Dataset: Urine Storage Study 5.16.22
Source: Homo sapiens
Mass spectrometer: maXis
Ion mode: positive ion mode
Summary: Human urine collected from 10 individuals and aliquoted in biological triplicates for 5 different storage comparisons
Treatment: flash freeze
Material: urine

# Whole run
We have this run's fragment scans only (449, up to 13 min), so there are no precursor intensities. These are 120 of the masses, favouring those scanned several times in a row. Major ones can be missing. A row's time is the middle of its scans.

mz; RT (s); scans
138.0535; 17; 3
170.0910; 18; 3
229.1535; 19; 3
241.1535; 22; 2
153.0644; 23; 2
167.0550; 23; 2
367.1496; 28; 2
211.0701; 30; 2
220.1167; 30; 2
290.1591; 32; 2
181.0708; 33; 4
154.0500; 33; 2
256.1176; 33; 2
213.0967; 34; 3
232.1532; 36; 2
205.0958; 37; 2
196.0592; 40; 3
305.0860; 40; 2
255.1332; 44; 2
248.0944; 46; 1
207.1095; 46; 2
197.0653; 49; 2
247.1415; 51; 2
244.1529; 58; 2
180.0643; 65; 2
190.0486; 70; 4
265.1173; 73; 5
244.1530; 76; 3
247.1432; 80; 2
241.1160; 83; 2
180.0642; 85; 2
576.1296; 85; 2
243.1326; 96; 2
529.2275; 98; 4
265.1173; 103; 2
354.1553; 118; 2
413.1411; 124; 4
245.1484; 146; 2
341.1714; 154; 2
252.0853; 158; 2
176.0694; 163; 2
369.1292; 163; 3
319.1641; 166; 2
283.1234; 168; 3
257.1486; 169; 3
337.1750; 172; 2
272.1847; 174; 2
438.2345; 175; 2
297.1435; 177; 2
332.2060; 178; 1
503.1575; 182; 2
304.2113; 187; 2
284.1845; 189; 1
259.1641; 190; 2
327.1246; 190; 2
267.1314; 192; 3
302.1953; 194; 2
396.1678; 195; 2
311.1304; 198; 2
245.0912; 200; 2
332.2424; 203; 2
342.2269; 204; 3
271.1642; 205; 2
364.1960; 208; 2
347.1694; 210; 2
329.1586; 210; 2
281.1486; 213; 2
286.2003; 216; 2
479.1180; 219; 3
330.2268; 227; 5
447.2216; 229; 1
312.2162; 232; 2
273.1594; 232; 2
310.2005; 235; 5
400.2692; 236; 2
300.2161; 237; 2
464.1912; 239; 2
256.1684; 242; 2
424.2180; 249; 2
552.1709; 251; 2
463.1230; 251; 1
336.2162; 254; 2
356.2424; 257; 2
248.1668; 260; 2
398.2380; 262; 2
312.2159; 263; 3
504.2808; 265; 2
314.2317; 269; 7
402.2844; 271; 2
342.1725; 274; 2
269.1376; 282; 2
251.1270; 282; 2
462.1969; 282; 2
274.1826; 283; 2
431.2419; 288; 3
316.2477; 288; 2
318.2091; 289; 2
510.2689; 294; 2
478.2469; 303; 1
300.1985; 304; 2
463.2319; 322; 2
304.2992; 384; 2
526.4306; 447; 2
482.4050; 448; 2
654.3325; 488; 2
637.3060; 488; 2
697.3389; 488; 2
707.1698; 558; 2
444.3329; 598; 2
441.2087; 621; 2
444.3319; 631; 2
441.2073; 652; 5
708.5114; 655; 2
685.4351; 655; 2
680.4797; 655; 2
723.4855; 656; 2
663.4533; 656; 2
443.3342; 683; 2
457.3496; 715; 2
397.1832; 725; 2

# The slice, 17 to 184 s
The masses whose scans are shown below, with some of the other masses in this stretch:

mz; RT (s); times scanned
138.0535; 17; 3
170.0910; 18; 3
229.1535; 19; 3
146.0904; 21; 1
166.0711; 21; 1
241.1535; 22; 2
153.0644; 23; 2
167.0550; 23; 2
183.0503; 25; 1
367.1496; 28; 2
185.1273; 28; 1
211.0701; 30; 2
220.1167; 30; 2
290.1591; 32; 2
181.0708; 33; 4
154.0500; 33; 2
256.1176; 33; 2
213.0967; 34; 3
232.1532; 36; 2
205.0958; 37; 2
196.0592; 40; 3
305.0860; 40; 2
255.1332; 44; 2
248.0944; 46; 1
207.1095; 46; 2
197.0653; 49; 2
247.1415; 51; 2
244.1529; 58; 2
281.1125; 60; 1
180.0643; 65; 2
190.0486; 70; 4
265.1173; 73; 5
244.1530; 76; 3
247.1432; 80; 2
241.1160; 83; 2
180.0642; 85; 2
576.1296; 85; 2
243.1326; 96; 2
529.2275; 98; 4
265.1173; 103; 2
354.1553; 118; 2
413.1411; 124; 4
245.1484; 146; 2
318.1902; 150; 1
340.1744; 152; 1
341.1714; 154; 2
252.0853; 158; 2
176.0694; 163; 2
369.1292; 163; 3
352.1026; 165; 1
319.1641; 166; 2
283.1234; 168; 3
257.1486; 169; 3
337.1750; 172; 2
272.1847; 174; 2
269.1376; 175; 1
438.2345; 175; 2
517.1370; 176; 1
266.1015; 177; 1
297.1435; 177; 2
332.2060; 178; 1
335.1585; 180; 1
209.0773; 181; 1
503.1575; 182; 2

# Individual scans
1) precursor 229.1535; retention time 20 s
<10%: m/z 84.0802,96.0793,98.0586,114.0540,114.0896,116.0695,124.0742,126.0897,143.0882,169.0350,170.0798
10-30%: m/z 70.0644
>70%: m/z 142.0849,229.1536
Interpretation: Tentatively Tmap, CC(C(=O)N1CCCC1C(=O)[O-])[N+](C)(C)C (C11H21N2O3, [M]+).
Ranked candidates: Tmap, CC(C(=O)N1CCCC1C(=O)[O-])[N+](C)(C)C as [M]+, p=0.69; C[N+](C)(C)CCC(=O)N1CCCC1C(=O)O as [M]+ (in silico), p=0.03; not listed, p=0.28
Peak assignments: 229.1536 C11H21N2O3+ precursor; 142.0849 C7H12NO2+ (C4H9NO lost); 124.0742 C7H10NO+ (C4H11NO2 lost); 114.0540 C5H8NO2+ (C6H13NO lost); 96.0793 C6H10N+ (C5H11NO3 lost); 70.0644 C4H8N+ (C7H13NO3 lost)

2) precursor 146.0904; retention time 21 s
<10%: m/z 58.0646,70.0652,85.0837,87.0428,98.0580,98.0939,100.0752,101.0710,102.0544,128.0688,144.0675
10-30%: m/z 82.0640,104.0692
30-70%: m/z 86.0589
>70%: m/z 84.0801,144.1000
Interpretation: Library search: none. No confident formula. Small ions: 104.0692 C4H10NO2+, 102.0544 C4H8NO2+, 100.0752 C5H10NO+, 86.0589 C4H8NO+.

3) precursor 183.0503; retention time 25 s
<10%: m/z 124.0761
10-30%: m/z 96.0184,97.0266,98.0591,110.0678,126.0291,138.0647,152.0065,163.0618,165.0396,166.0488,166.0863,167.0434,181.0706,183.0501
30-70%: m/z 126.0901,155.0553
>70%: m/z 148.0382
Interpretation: Ion C6H7N4O3+, likely [M+H]+ of C6H6N4O3; structure open.

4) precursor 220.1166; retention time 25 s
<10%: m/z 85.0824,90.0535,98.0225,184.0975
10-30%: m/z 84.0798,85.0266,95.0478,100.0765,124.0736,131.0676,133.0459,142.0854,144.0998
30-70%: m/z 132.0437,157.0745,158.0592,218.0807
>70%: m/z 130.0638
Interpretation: [M+H]+ of C9H17NO5; probably pantothenic acid, CC(C)(CO)C(O)C(=O)NCCC(=O)O or a near isomer.
Ranked candidates for C9H17NO5 [M+H]+: pantothenic acid, CC(C)(CO)C(O)C(=O)NCCC(=O)O, p=0.45; not listed, p=0.55
Peak assignments: 144.0998 C7H14NO2+ (C2H4O3 lost); 142.0854 C7H12NO2+ (C2H6O3 lost); 132.0437 C8H6NO+; 130.0638 C9H8N+; 124.0736 C7H10NO+; 98.0225 C4H4NO2+; 95.0478 C6H7O+; 90.0535 C3H8NO2+ (C6H10O3 lost); 85.0266 C4H5O2+ (C5H13NO3 lost); 84.0798 C5H10N+ (C4H8O5 lost)

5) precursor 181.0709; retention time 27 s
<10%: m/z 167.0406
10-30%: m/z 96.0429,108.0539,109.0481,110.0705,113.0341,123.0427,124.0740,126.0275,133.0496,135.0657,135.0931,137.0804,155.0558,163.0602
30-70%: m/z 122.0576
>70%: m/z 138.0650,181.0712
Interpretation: Tentatively Theobromine, Cn1cnc2c1c(=O)[nH]c(=O)n2C (C7H8N4O2, [M+H]+).
Ranked candidates for C7H8N4O2 [M+H]+: Theobromine, Cn1cnc2c1c(=O)[nH]c(=O)n2C, p=0.56; not listed, p=0.44
Peak assignments: 181.0712 C7H9N4O2+ precursor; 163.0602 C7H7N4O+ (H2O lost); 138.0650 C6H8N3O+ (HNCO lost); 137.0804 C6H9N4+ (CO2 lost); 135.0657 C6H7N4+ (CH2O2 lost); 133.0496 C6H5N4+ (CH4O2 lost); 126.0275 C4H4N3O2+ (C3H5N lost); 124.0740 C5H8N4+•; 122.0576 C5H6N4+•; 113.0341 C4H5N2O2+ (C3H4N2 lost); 110.0705 C5H8N3+ (C2HNO2 lost); 108.0539 C5H6N3+ (C2H3NO2 lost); 96.0429 C5H6NO+ (C2H3N3O lost)

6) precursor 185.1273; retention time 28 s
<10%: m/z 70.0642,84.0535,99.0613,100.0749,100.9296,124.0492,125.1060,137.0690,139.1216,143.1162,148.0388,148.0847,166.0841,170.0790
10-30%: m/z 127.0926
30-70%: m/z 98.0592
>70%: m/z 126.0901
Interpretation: Likely N-[3-(2-oxopyrrolidin-1-yl)propyl]acetamide, CC(=O)NCCCN1CCCC1=O (C9H16N2O2, [M+H]+).
Ranked candidates for C9H16N2O2 [M+H]+: N-[3-(2-oxopyrrolidin-1-yl)propyl]acetamide, CC(=O)NCCCN1CCCC1=O, p=0.76; not listed, p=0.24
Peak assignments: 126.0901 C7H12NO+ (piece *CCCN1CCCC1=O); 125.1060 C7H13N2+ (C2H4O2 lost); 98.0592 C5H8NO+ (C4H9NO lost)

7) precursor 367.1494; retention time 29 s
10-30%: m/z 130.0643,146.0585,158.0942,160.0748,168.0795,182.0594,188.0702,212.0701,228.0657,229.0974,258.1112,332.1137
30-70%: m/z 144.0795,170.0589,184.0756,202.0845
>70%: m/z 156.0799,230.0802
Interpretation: The ion at 184.0756 would be the monomer if this is a proton-bound dimer. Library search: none. No confident formula. Small ions: 158.0942 C11H12N+, 156.0799 C11H10N+, 144.0795 C10H10N+, 130.0643 C9H8N+.

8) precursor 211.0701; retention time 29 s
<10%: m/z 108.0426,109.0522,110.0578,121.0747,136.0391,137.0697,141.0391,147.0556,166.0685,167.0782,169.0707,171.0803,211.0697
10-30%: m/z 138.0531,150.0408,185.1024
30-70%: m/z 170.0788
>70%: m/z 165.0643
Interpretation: Ion C9H11N2O4+, likely [M+H]+ of C9H10N2O4; structure open. Class: Carboxylic acids and derivatives.
Ranked candidates for C9H10N2O4 [M+H]+: 2-[(1-methyl-6-oxopyridine-3-carbonyl)amino]acetic acid, Cn1cc(C(=O)NCC(=O)O)ccc1=O, p=0.24; not listed, p=0.76
Peak assignments: 211.0697 C9H11N2O4+ precursor; 165.0643 C8H9N2O2+ (CH2O2 lost); 150.0408 C7H6N2O2+•; 138.0531 C7H8NO2+ (C2H3NO2 lost); 137.0697 C7H9N2O+ (C2H2O3 lost); 121.0747 C7H9N2+ (C2H2O4 lost); 108.0426 C6H6NO+ (C3H5NO3 lost)

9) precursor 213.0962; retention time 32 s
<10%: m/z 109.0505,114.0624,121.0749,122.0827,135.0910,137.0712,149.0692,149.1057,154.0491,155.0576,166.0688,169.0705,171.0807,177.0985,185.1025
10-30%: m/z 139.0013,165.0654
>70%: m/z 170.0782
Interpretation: Best ion formula, uncertain: C8H13N4O3+.
Ranked candidates for C8H12N4O3 [M+H]+: CN(C=O)c1c(N)n(C)c(=O)n(C)c1=O, p=0.51; not listed, p=0.49
Peak assignments: 185.1025 C7H13N4O2+ (CO lost); 170.0782 C6H10N4O2+•; 154.0491 C7H8NO3+ (CH5N3 lost); 121.0749 C7H9N2+ (CH4N2O3 lost)

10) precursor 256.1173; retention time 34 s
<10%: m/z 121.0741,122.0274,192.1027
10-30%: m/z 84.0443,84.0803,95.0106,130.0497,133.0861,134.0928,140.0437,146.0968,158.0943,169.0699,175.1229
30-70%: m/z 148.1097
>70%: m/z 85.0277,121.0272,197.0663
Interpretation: Tentatively 2-furoylcarnitine, C[N+](C)(C)CC(CC(=O)[O-])OC(=O)c1ccco1 (C12H17NO5, [M+H]+).
Ranked candidates for C12H17NO5 [M+H]+: 2-furoylcarnitine, C[N+](C)(C)CC(CC(=O)[O-])OC(=O)c1ccco1, p=0.52; not listed, p=0.48
Peak assignments: 197.0663 C9H11NO4+•; 158.0943 C11H12N+; 148.1097 C10H14N+ (C2H4O5 lost); 121.0272 C7H5O2+ (C5H13NO3 lost); 85.0277 C4H5O2+ (C8H13NO3 lost); 84.0803 C5H10N+ (C7H8O5 lost); 84.0443 C4H6NO+ (C8H12O4 lost)

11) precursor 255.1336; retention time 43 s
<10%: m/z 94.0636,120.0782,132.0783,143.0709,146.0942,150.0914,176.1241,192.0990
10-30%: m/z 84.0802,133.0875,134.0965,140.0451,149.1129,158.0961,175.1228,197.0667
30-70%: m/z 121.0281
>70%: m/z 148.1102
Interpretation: Ion C12H19N2O4+, likely [M+H]+ of C12H18N2O4; structure open.
Peak assignments: 197.0667 C9H11NO4+•; 192.0990 C11H14NO2+ (CH5NO2 lost); 148.1102 C10H14N+ (C2H5NO4 lost); 146.0942 C10H12N+ (C2H7NO4 lost); 140.0451 C7H8O3+•; 133.0875 C9H11N+•; 121.0281 C7H5O2+ (C5H14N2O2 lost); 94.0636 C6H8N+ (C6H11NO4 lost); 84.0802 C5H10N+ (C7H9NO4 lost)

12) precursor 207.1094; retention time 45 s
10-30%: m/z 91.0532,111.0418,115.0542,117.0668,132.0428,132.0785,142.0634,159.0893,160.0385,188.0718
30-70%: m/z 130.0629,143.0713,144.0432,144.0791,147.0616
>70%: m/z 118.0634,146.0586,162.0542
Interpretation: Ion C11H15N2O2+, likely [M+H]+ of C11H14N2O2; structure open.
Peak assignments: 162.0542 C9H8NO2+ (C2H7N lost); 159.0893 C10H11N2+ (CH4O2 lost); 146.0586 C9H8NO+ (C2H7NO lost); 144.0791 C10H10N+ (CH5NO2 lost); 144.0432 C9H6NO+; 143.0713 C10H9N+•; 142.0634 C10H8N+; 132.0785 C9H10N+ (C2H5NO2 lost); 132.0428 C8H6NO+ (C3H9NO lost); 130.0629 C9H8N+ (C2H7NO2 lost); 118.0634 C8H8N+ (C3H7NO2 lost); 91.0532 C7H7+ (C4H8N2O2 lost)

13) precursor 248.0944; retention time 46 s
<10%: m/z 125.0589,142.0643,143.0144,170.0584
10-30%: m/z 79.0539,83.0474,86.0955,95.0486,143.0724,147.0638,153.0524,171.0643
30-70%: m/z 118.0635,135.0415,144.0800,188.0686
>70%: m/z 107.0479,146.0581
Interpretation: Best ion formula, uncertain: C10H18NO4S+. A better scan would help confirm this.
Peak assignments: 171.0643 C8H11O4+ (C2H7NS lost); 153.0524 C8H9O3+; 143.0144 C6H7O2S+ (C4H11NO2 lost); 125.0589 C7H9O2+ (C3H9NO2S lost); 107.0479 C7H7O+; 95.0486 C6H7O+ (C4H11NO3S lost); 83.0474 C5H7O+ (C5H11NO3S lost); 79.0539 C6H7+ (C4H11NO4S lost)

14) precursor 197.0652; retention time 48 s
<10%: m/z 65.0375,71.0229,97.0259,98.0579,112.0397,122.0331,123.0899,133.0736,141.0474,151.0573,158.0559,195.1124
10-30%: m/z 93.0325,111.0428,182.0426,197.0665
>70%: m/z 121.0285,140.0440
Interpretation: Tentatively 1,7-dimethyluric acid, Cn1c(=O)[nH]c2[nH]c(=O)n(C)c2c1=O (C7H8N4O3, [M+H]+).
Ranked candidates for C7H8N4O3 [M+H]+: 1,7-dimethyluric acid, Cn1c(=O)[nH]c2[nH]c(=O)n(C)c2c1=O, p=0.62; 1,3-dimethyluric acid, Cn1c(=O)c2[nH]c(=O)[nH]c2n(C)c1=O, p=0.04; not listed, p=0.34
Peak assignments: 197.0665 C7H9N4O3+ precursor; 182.0426 C6H6N4O3+•; 140.0440 C5H6N3O2+ (C2H3NO lost); 65.0375 C5H5+ (C2H4N4O3 lost)

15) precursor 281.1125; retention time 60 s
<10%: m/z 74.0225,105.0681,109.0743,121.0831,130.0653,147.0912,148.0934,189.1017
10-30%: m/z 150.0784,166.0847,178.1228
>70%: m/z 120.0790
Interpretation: Tentatively beta-aspartyl-phenylalanine, NC(CC(=O)NC(Cc1ccccc1)C(=O)O)C(=O)O (C13H16N2O5, [M+H]+).
Ranked candidates for C13H16N2O5 [M+H]+: beta-aspartyl-phenylalanine, NC(CC(=O)NC(Cc1ccccc1)C(=O)O)C(=O)O, p=0.51; Asp-Phe, NC(CC(=O)O)C(=O)NC(Cc1ccccc1)C(=O)O, p=0.06; not listed, p=0.43
Peak assignments: 166.0847 C9H12NO2+ (C4H5NO3 lost); 120.0790 C8H10N+ (C5H7NO5 lost); 109.0743 C6H9N2+ (C7H8O5 lost); 105.0681 C8H9+ (C5H8N2O5 lost); 74.0225 C2H4NO2+

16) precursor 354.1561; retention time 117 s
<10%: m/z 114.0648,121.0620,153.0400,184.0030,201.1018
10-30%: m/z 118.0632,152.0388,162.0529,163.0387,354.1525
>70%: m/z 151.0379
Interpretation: Best ion formula, uncertain: C17H24NO7+. A better scan would help confirm this.
Peak assignments: 354.1525 C17H24NO7+ precursor; 162.0529 C9H8NO2+ (C8H16O5 lost); 151.0379 C8H7O3+; 118.0632 C8H8N+

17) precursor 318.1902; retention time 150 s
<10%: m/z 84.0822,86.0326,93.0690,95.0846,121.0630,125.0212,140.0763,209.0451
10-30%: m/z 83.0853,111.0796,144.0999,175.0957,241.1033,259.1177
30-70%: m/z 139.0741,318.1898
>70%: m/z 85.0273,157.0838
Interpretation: Fragments are those of a acylcarnitine. Mass fits CAR 8:1;O2, C15H27NO6, as [M+H]+.
Peak assignments: 318.1898 C15H28NO6+ precursor; 241.1033 C12H17O5+; 175.0957 C8H15O4+ (C7H13NO2 lost); 157.0838 C8H13O3+ (C7H15NO3 lost); 144.0999 C7H14NO2+ (C8H14O4 lost); 139.0741 C8H11O2+ (C7H17NO4 lost); 125.0212 C6H5O3+; 121.0630 C8H9O+; 111.0796 C7H11O+; 95.0846 C7H11+; 93.0690 C7H9+; 85.0273 C4H5O2+; 83.0853 C6H11+

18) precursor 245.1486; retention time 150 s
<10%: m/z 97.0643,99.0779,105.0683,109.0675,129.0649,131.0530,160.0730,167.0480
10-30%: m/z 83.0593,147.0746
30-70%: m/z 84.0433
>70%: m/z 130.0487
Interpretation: Likely hexanoylglutamine, CCCCCC(=O)NC(CCC(N)=O)C(=O)O (C11H20N2O4, [M+H]+).
Ranked candidates for C11H20N2O4 [M+H]+: hexanoylglutamine, CCCCCC(=O)NC(CCC(N)=O)C(=O)O, p=0.77; not listed, p=0.23
Peak assignments: 147.0746 C5H11N2O3+ (piece *NC(CCC(N)=O)C(=O)O); 130.0487 C5H8NO3+ (piece *C(CCC(N)=O)C(=O)O); 129.0649 C5H9N2O2+ (C6H12O2 lost); 84.0433 C4H6NO+ (C7H15NO3 lost); 83.0593 C4H7N2+ (C7H14O4 lost)

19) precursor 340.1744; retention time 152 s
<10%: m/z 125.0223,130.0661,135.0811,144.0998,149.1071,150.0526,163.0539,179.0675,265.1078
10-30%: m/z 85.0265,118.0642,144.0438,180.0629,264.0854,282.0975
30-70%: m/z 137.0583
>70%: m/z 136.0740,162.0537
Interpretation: Elutes with scan 17, and together they fit one molecule, C15H27NO6, as [M+H]+ there and [M+Na]+ here. From this scan alone: Ion C17H26NO6+, likely [M+H]+ of C17H25NO6; structure open.
Ranked candidates for C17H25NO6 [M+H]+: COc1cc(CCC(=O)OC(CC(=O)[O-])C[N+](C)(C)C)ccc1O (in silico), p=0.13; not listed, p=0.87
Peak assignments: 180.0629 C9H10NO3+ (C8H16O3 lost); 179.0675 C10H11O3+ (C7H15NO3 lost); 162.0537 C9H8NO2+ (C8H18O4 lost); 150.0526 C8H8NO2+ (C9H18O4 lost); 144.0998 C7H14NO2+ (C10H12O4 lost); 144.0438 C9H6NO+; 137.0583 C8H9O2+; 136.0740 C8H10NO+; 125.0223 C6H5O3+; 118.0642 C8H8N+

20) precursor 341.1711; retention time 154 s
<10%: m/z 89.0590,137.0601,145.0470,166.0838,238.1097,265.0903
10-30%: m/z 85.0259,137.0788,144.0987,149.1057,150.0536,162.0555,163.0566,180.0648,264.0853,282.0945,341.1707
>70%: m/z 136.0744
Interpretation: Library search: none. No confident formula. Neutral losses: C3H9N to 282.0945. Small ions: 149.1057 C9H13N2+, 89.0590 C4H9O2+.

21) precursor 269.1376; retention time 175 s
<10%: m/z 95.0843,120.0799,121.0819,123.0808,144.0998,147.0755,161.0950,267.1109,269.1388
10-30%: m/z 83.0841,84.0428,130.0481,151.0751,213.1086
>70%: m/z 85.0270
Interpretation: Best ion formula, uncertain: C14H21O5+. The call may need more than this one scan.
Peak assignments: 269.1388 C14H21O5+ precursor; 161.0950 C11H13O+ (C3H8O4 lost); 95.0843 C7H11+ (C7H10O5 lost); 85.0270 C4H5O2+ (C10H16O3 lost); 83.0841 C6H11+ (C8H10O5 lost)

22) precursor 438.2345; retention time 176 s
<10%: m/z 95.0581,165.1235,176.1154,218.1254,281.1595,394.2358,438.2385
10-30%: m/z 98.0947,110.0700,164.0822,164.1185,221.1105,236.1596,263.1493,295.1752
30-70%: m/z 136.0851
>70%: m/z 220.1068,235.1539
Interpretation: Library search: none. No confident formula. Neutral losses: C8H13NO5 to 235.1539. Small ions: 136.0851 C7H10N3+, 110.0700 C5H8N3+, 98.0947 C6H12N+.

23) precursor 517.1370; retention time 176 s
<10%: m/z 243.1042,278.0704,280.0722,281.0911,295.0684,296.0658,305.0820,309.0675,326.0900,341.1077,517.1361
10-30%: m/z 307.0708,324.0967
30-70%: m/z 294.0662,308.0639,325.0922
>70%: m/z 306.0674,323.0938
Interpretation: Best ion formula, uncertain: C25H26ClN2O8+.

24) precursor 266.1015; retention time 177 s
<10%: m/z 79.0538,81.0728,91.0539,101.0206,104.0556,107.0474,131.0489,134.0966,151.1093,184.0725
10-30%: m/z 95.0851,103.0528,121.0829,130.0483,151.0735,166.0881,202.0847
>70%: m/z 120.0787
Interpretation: Tentatively N-succinyl-phenylalanine, O=C(O)CCC(=O)NC(Cc1ccccc1)C(=O)O (C13H15NO5, [M+H]+).
Ranked candidates for C13H15NO5 [M+H]+: N-succinyl-phenylalanine, O=C(O)CCC(=O)NC(Cc1ccccc1)C(=O)O, p=0.66; not listed, p=0.34
Peak assignments: 202.0847 C12H12NO2+ (CH2O2 + H2O lost); 151.1093 C10H15O+ (C3HNO4 lost); 151.0735 C9H11O2+ (C4H5NO3 lost); 130.0483 C5H8NO3+ (C8H8O2 lost); 120.0787 C8H10N+ (C5H6O5 lost); 107.0474 C7H7O+ (C6H9NO4 lost); 103.0528 C8H7+ (C5H9NO5 lost); 95.0851 C7H11+ (C6H5NO5 lost); 91.0539 C7H7+ (C6H9NO5 lost); 79.0538 C6H7+ (C7H9NO5 lost)

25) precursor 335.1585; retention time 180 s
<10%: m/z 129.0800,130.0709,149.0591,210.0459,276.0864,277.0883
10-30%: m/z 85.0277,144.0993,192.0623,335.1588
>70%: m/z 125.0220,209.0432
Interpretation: Best ion formula, uncertain: C17H23N2O5+.
Ranked candidates for C17H22N2O5 [M+H]+: C[N+](C)(C)CC(CC(=O)[O-])OC(=O)c1ccc(Cn2cccc2)o1 (in silico), p=0.16; not listed, p=0.84
Peak assignments: 335.1588 C17H23N2O5+ precursor; 209.0432 C10H9O5+ (C7H14N2 lost); 149.0591 C9H9O2+ (C8H14N2O3 lost); 125.0220 C6H5O3+; 85.0277 C4H5O2+

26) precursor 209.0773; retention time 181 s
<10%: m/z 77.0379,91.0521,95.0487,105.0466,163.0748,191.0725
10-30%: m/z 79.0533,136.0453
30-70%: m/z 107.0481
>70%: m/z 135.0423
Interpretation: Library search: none. No confident formula. Small ions: 95.0487 C6H7O+, 79.0533 C6H7+.

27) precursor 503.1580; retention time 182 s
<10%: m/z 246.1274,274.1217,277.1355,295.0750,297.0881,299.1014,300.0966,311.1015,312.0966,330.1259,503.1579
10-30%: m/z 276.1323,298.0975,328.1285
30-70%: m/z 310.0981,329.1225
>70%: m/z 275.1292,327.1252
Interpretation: [M+H]+ of C25H27ClN2O7; a weak lead is O=C(O)C1OC(Oc2cnc3c(c2)CCc2cc(Cl)ccc2C3=C2CCNCC2)C(O)C(O)C1O or something close to it.

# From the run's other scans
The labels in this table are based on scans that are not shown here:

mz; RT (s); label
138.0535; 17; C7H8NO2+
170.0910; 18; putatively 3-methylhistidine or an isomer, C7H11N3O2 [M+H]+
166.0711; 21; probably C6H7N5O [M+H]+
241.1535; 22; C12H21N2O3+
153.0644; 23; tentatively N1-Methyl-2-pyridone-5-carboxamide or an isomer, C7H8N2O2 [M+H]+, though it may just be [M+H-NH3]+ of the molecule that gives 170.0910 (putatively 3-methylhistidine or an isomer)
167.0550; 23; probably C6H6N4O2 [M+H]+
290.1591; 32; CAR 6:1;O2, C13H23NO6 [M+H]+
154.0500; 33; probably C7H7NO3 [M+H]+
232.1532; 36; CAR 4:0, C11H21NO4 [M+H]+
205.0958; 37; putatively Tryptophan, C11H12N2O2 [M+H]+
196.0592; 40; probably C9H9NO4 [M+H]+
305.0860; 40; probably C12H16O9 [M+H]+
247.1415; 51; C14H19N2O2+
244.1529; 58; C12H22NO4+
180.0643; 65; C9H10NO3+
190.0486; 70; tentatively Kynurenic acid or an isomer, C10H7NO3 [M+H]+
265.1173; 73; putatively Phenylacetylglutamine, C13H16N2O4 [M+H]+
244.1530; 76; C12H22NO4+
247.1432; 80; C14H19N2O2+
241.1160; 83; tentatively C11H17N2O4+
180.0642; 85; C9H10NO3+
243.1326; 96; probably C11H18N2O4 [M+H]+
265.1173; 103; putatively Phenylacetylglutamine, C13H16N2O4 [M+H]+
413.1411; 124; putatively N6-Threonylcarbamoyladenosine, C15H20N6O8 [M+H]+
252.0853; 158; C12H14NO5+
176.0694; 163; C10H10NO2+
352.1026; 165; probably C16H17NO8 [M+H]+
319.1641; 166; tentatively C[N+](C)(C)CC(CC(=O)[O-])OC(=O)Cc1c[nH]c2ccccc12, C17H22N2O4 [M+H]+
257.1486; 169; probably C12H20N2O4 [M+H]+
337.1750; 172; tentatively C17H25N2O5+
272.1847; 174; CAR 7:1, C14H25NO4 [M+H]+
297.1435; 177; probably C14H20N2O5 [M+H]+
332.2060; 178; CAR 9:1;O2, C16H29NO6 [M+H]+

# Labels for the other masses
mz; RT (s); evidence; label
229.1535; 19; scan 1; tentatively Tmap, C11H21N2O3 [M]+
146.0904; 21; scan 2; unknown
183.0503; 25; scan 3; probably C6H6N4O3 [M+H]+
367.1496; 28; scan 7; unknown
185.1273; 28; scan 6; likely N-[3-(2-oxopyrrolidin-1-yl)propyl]acetamide, C9H16N2O2 [M+H]+
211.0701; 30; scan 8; probably C9H10N2O4 [M+H]+
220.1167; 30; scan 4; likely pantothenic acid or an isomer, C9H17NO5 [M+H]+
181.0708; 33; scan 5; tentatively Theobromine, C7H8N4O2 [M+H]+
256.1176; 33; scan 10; tentatively 2-furoylcarnitine, C12H17NO5 [M+H]+
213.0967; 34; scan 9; tentatively C8H13N4O3+
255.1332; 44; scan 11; probably C12H18N2O4 [M+H]+
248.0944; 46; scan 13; tentatively C10H18NO4S+
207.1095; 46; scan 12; probably C11H14N2O2 [M+H]+
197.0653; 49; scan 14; tentatively 1,7-dimethyluric acid, C7H8N4O3 [M+H]+
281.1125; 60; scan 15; tentatively beta-aspartyl-phenylalanine, C13H16N2O5 [M+H]+
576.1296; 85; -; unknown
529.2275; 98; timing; probably [2M+H]+ of the molecule that gives 265.1173 (putatively Phenylacetylglutamine)
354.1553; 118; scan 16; tentatively C17H24NO7+
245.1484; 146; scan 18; likely hexanoylglutamine, C11H20N2O4 [M+H]+
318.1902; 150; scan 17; CAR 8:1;O2, C15H27NO6 [M+H]+
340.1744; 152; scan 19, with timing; probably C17H25NO6 [M+H]+, though it may just be [M+Na]+ of the molecule that gives 318.1902 (CAR 8:1;O2)
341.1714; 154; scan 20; unknown
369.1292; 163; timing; probably [M+NH4]+ of the molecule that gives 352.1026 (C16H17NO8)
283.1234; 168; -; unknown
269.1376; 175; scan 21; tentatively C14H21O5+
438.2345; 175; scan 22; unknown
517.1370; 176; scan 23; tentatively C25H26ClN2O8+
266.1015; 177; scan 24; tentatively N-succinyl-phenylalanine, C13H15NO5 [M+H]+
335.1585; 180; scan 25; tentatively C17H23N2O5+
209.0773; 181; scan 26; unknown
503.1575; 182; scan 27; tentatively O=C(O)C1OC(Oc2cnc3c(c2)CCc2cc(Cl)ccc2C3=C2CCNCC2)C(O)C(O)C1O or an isomer, C25H27ClN2O7 [M+H]+

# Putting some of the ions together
- At 103 s, 2 masses probably come from one molecule, putatively Phenylacetylglutamine (C13H16N2O4): 265.1173 [M+H]+ and 529.2275 [2M+H]+.
- At 165 s, 2 masses probably come from one molecule, C16H17NO8: 352.1026 [M+H]+ and 369.1292 [M+NH4]+.